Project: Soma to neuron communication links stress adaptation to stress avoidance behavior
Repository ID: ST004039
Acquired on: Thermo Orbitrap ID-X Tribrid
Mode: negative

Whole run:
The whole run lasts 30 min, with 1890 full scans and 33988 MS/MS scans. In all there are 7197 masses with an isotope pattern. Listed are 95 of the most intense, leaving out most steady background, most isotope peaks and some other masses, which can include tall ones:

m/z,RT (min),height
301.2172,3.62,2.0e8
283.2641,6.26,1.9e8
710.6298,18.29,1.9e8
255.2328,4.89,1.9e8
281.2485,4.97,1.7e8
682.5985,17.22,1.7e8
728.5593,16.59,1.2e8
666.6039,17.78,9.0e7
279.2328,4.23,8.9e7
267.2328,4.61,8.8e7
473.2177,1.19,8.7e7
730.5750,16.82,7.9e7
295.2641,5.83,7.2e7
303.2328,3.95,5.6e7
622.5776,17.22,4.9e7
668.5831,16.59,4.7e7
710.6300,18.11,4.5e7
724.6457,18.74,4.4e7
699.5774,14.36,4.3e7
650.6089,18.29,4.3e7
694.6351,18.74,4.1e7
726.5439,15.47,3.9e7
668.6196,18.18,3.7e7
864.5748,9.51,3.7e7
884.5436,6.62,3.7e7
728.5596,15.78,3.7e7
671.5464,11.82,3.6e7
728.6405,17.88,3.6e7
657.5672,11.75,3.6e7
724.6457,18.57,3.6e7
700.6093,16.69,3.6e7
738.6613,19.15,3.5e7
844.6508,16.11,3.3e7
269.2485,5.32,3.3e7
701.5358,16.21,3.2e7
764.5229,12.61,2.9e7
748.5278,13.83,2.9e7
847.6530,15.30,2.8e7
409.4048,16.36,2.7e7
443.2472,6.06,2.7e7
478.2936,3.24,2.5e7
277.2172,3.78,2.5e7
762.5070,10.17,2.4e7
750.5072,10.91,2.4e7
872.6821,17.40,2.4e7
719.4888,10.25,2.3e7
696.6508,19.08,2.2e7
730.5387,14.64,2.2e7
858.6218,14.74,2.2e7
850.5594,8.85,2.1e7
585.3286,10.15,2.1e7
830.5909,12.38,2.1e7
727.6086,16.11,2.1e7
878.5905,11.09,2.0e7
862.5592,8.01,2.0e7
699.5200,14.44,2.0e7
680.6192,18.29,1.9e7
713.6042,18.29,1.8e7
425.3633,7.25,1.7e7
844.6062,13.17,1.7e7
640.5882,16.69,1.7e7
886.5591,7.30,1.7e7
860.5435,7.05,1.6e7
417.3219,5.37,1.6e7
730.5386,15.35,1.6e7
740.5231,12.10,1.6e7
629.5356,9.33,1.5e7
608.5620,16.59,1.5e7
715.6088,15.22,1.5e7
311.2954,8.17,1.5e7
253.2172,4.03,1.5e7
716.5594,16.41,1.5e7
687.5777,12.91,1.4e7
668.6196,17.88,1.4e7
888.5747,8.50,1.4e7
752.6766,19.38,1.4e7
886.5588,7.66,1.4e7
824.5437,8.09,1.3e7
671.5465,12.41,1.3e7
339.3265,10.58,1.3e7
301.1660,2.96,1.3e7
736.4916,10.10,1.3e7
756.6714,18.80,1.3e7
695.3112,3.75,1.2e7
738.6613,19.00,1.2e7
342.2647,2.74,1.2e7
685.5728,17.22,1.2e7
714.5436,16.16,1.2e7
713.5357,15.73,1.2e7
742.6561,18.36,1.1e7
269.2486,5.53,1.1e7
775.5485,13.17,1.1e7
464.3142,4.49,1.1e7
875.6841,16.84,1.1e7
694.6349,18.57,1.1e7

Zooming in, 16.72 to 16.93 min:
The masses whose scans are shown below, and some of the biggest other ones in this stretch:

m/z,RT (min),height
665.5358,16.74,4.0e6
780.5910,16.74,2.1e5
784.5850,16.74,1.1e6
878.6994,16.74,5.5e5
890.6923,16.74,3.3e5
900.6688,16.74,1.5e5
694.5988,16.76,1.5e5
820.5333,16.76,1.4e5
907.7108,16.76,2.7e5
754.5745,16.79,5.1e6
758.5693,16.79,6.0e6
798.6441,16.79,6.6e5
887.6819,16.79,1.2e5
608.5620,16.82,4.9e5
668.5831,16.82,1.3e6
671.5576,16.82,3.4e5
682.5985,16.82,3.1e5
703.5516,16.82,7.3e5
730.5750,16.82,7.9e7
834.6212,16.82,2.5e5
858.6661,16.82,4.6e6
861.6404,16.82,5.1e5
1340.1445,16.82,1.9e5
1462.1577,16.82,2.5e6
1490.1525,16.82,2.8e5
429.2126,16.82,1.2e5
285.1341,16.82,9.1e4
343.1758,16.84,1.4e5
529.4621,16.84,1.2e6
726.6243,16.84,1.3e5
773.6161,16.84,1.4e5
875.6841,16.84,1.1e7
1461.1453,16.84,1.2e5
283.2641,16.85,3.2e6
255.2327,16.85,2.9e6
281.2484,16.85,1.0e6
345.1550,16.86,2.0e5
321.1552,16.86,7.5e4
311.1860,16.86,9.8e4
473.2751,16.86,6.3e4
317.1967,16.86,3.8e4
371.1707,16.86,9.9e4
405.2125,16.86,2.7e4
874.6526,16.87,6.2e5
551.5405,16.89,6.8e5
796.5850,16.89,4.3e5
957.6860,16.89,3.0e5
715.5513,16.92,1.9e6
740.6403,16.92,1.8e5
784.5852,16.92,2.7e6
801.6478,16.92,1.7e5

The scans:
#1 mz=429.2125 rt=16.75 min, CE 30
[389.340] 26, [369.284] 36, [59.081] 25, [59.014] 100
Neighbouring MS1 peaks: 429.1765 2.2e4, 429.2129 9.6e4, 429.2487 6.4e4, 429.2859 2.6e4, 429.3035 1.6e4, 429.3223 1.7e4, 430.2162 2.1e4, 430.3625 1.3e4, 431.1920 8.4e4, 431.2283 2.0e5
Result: Best ion formula, uncertain: C21H33O9-. Confidence 0.71. The spectrum may be mixed.
Peak assignments:
59.014 C2H3O2-

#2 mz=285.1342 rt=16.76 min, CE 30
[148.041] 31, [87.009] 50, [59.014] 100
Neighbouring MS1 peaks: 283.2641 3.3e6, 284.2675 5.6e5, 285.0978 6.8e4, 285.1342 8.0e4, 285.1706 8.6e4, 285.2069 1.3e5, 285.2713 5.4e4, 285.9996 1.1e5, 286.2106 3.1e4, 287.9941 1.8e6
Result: C14H21O6-; most likely C14H22O6 as [M-H]-. No structure assigned. Confidence 0.71. The spectrum may be mixed.
Peak assignments:
59.014 C2H3O2-
87.009 C3H3O3-

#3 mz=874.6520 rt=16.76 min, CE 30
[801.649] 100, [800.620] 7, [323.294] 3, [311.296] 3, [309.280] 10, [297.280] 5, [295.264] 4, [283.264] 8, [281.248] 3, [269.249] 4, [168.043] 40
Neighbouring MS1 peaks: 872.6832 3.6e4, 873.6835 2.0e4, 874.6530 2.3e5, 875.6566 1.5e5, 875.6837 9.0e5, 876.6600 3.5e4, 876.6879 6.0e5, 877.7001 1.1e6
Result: Ion formula C48H93NO10P-; adduct and structure open.

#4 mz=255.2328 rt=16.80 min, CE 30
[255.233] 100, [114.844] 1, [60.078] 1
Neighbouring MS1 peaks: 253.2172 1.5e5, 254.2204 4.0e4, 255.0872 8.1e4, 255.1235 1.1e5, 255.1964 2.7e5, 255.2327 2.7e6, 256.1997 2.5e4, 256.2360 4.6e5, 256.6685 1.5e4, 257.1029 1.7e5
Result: Best ion formula, uncertain: C16H31O2-. A better scan would help confirm this.

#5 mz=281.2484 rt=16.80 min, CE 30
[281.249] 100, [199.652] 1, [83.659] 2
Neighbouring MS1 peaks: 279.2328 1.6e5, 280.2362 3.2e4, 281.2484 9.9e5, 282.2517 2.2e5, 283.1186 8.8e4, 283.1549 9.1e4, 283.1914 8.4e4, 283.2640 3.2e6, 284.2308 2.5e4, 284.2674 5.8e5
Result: Ion formula C18H33O2-; adduct and structure open. May be an in-source fragment.

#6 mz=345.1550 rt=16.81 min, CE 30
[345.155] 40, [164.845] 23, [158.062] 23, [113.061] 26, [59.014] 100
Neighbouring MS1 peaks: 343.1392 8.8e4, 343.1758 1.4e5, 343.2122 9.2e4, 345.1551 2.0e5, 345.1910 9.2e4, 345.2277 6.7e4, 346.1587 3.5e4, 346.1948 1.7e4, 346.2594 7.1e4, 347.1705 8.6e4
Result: Ion formula C16H25O8-; adduct and structure open. Confidence 0.93.
Peak assignments:
59.014 C2H3O2-
113.061 C6H9O2-
345.155 C16H25O8- precursor

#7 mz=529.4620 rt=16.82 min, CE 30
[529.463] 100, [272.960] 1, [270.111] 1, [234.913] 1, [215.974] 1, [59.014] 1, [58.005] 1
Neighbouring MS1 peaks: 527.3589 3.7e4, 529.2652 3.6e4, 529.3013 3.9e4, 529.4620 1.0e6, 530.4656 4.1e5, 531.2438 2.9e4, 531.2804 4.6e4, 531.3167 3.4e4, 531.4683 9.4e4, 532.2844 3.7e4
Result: Best ion formula, uncertain: C35H61O3-. A better scan would help confirm this.

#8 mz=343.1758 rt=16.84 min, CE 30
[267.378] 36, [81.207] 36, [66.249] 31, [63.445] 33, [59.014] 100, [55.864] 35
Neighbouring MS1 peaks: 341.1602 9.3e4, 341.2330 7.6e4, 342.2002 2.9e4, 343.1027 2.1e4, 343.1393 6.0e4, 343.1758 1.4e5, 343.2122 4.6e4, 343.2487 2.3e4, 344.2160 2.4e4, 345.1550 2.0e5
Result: Ion formula C17H27O7-; adduct and structure open. A better scan would help confirm this. Much of the strong signal is not assigned to this ion. The spectrum may be mixed.

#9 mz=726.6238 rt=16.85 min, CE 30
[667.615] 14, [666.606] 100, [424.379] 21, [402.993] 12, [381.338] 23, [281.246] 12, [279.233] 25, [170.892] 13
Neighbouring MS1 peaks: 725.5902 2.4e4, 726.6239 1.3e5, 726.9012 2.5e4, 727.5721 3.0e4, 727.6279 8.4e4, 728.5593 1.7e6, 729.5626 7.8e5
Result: Best ion formula, uncertain: C43H84NO7-. Confidence 0.76.
Peak assignments:
279.233 C18H31O2-
381.338 C24H45O3-
424.379 C26H50NO3-
666.606 C41H80NO5- loss of C2H4O2

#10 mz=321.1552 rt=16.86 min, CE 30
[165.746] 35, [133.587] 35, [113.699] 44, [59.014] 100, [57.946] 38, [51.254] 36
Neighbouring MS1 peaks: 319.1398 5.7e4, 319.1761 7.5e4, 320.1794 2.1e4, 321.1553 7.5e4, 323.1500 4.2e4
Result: Best ion formula, uncertain: C14H25O8-. Much of the strong signal is not assigned to this ion.

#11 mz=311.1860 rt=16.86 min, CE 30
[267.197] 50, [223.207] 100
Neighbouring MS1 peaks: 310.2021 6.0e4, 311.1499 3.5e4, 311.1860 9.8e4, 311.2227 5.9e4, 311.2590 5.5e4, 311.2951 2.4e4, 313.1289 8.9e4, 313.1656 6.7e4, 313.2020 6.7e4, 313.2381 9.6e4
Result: C17H27O5-; most likely C17H28O5 as [M-H]-. No structure assigned. Confidence 0.91.
Chance of each structure for C17H28O5 [M-H]-:
0.13 COC(C)(C)CCCC(C)CC=C(C(=O)O)C(C)=CC(=O)O
0.05 11-(2-hydroxy-3,4-dimethyl-5-oxofuran-2-yl)undecanoic acid, CC1=C(C)C(O)(CCCCCCCCCCC(=O)O)OC1=O
0.82 not listed
Peak assignments:
223.207 C15H27O- loss of C2O4
267.197 C16H27O3- loss of CO2

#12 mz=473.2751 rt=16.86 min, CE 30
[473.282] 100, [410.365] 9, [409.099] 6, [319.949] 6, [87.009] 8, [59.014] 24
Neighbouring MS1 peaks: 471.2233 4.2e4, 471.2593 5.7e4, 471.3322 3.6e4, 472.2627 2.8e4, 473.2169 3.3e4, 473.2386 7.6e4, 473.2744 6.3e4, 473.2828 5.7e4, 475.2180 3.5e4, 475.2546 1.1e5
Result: No confident formula. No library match. The spectrum may be mixed.

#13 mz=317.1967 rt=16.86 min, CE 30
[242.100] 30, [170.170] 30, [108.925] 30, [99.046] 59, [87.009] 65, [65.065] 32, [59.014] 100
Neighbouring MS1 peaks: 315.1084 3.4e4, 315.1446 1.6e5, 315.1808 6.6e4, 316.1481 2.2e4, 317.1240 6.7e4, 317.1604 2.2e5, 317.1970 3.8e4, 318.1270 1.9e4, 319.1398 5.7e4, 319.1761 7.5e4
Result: Ion formula C16H29O6-; adduct and structure open. Confidence 0.99.
Peak assignments:
59.014 C2H3O2-
87.009 C3H3O3-
99.046 C5H7O2-

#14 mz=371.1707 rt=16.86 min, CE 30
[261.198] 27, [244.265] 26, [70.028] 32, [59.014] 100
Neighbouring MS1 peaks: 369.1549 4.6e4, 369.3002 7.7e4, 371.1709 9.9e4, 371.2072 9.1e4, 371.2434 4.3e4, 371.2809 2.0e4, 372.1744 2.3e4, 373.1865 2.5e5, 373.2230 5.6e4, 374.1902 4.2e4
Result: Best ion formula, uncertain: C18H27O8-. Confidence 0.72. The spectrum may be mixed.
Peak assignments:
59.014 C2H3O2-

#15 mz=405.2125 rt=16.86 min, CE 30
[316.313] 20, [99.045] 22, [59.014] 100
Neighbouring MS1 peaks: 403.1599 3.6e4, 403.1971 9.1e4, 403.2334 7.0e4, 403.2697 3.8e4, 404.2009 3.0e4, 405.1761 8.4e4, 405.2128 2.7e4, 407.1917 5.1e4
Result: Best ion formula, uncertain: C19H33O9-. Confidence 0.89. The spectrum may be mixed.
Peak assignments:
59.014 C2H3O2-
99.045 C5H7O2-

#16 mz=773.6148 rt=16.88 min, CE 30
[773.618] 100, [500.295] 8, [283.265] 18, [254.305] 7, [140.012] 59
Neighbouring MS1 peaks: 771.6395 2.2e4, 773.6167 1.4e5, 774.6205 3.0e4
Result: C43H86N2O7P-; most likely C43H87N2O7P as [M-H]-. No structure assigned. A better scan would help confirm this. Confidence 0.85.
Peak assignments:
140.012 C2H7NO4P-
773.618 C43H86N2O7P- precursor

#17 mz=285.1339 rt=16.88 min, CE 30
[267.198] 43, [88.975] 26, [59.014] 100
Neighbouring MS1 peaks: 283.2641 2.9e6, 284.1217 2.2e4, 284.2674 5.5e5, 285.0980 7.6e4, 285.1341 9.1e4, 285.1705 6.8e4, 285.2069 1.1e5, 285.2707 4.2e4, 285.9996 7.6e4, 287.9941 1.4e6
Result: Best ion formula, uncertain: C14H21O6-. Confidence 0.89. The spectrum may be mixed.
Peak assignments:
59.014 C2H3O2-

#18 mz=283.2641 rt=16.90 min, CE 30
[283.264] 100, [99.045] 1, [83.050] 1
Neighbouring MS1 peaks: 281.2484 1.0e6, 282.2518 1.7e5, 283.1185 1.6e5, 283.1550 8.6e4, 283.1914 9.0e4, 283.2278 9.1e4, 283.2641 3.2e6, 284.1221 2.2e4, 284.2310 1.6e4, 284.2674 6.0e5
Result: Ion formula C18H35O2-; adduct and structure open. May be an in-source fragment. Confidence 1.00.
Peak assignments:
83.050 C5H7O-
99.045 C5H7O2-
283.264 C18H35O2- precursor

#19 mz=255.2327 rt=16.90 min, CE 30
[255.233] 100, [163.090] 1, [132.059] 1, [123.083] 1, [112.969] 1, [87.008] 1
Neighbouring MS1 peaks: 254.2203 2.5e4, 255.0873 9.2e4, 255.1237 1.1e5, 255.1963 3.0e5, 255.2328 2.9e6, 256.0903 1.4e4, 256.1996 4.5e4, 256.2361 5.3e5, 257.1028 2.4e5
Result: Best ion formula, uncertain: C16H31O2-. A better scan would help confirm this.

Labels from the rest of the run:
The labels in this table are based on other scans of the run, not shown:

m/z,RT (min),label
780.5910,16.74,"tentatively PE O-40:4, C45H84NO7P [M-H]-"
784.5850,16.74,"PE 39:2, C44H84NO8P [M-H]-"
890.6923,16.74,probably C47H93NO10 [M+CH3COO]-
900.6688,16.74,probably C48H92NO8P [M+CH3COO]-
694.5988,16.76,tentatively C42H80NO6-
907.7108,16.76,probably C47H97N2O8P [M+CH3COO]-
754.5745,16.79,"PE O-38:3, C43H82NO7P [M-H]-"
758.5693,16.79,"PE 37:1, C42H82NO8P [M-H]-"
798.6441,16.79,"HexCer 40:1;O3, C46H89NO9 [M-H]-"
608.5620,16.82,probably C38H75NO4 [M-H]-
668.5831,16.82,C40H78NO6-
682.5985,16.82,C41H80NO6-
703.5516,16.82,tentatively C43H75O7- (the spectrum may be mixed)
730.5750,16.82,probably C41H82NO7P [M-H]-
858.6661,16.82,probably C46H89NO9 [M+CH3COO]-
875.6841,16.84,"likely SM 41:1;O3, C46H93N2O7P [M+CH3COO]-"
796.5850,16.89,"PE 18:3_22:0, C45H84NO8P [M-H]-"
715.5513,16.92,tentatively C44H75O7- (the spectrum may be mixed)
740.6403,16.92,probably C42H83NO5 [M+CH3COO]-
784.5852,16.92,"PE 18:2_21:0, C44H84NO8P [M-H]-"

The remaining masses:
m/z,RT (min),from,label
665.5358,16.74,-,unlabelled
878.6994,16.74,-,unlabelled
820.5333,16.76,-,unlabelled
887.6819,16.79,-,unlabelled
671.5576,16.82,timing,probably [M+NO3]- of the molecule that gives 608.5620 (C38H75NO4)
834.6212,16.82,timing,probably [M+Cl]- of the molecule that gives 798.6441 (HexCer 40:1;O3)
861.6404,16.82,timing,probably [M+NO3]- of the molecule that gives 798.6441 (HexCer 40:1;O3)
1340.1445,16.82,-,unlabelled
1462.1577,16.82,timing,probably [2M-H]- of the molecule that gives 730.5750 (C41H82NO7P)
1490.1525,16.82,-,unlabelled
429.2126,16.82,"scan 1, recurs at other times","tentatively C21H33O9- (the spectrum may be mixed) (perhaps background, or a peak's tail)"
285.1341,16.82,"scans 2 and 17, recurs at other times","probably C14H22O6 [M-H]- (the spectrum may be mixed) (perhaps background, or a peak's tail)"
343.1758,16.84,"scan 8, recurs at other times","probably C17H27O7- (the spectrum may be mixed) (perhaps background, or a peak's tail)"
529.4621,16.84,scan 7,tentatively C35H61O3-
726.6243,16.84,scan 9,tentatively C43H84NO7-
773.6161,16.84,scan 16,probably C43H87N2O7P [M-H]-
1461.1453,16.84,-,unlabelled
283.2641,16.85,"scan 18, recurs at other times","C18H35O2- (perhaps background, or a peak's tail)"
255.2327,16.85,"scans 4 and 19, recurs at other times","tentatively C16H31O2- (perhaps background, or a peak's tail)"
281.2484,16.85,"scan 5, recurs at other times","probably C18H33O2- (perhaps background, or a peak's tail)"
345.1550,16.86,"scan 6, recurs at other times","C16H25O8- (perhaps background, or a peak's tail)"
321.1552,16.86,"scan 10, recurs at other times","tentatively C14H25O8- (the spectrum may be mixed) (perhaps background, or a peak's tail)"
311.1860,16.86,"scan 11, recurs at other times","probably C17H28O5 [M-H]- (perhaps background, or a peak's tail)"
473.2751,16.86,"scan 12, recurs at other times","unlabelled (perhaps background, or a peak's tail)"
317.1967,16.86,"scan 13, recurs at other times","C16H29O6- (perhaps background, or a peak's tail)"
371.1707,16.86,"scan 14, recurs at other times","tentatively C18H27O8- (the spectrum may be mixed) (perhaps background, or a peak's tail)"
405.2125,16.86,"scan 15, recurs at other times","tentatively C19H33O9- (the spectrum may be mixed) (perhaps background, or a peak's tail)"
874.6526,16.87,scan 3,probably C48H93NO10P-
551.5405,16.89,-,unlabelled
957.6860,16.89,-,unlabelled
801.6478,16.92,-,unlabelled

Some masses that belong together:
- At 16.79 min, 3 masses probably come from one molecule, HexCer 40:1;O3 (C46H89NO9): 798.6441 [M-H]-, 834.6212 [M+Cl]- and 861.6404 [M+NO3]-.
- At 16.82 min, 2 masses probably come from one molecule, C41H82NO7P: 730.5750 [M-H]- and 1462.1577 [2M-H]-.
- At 16.82 min, 2 masses probably come from one molecule, C38H75NO4: 608.5620 [M-H]- and 671.5576 [M+NO3]-.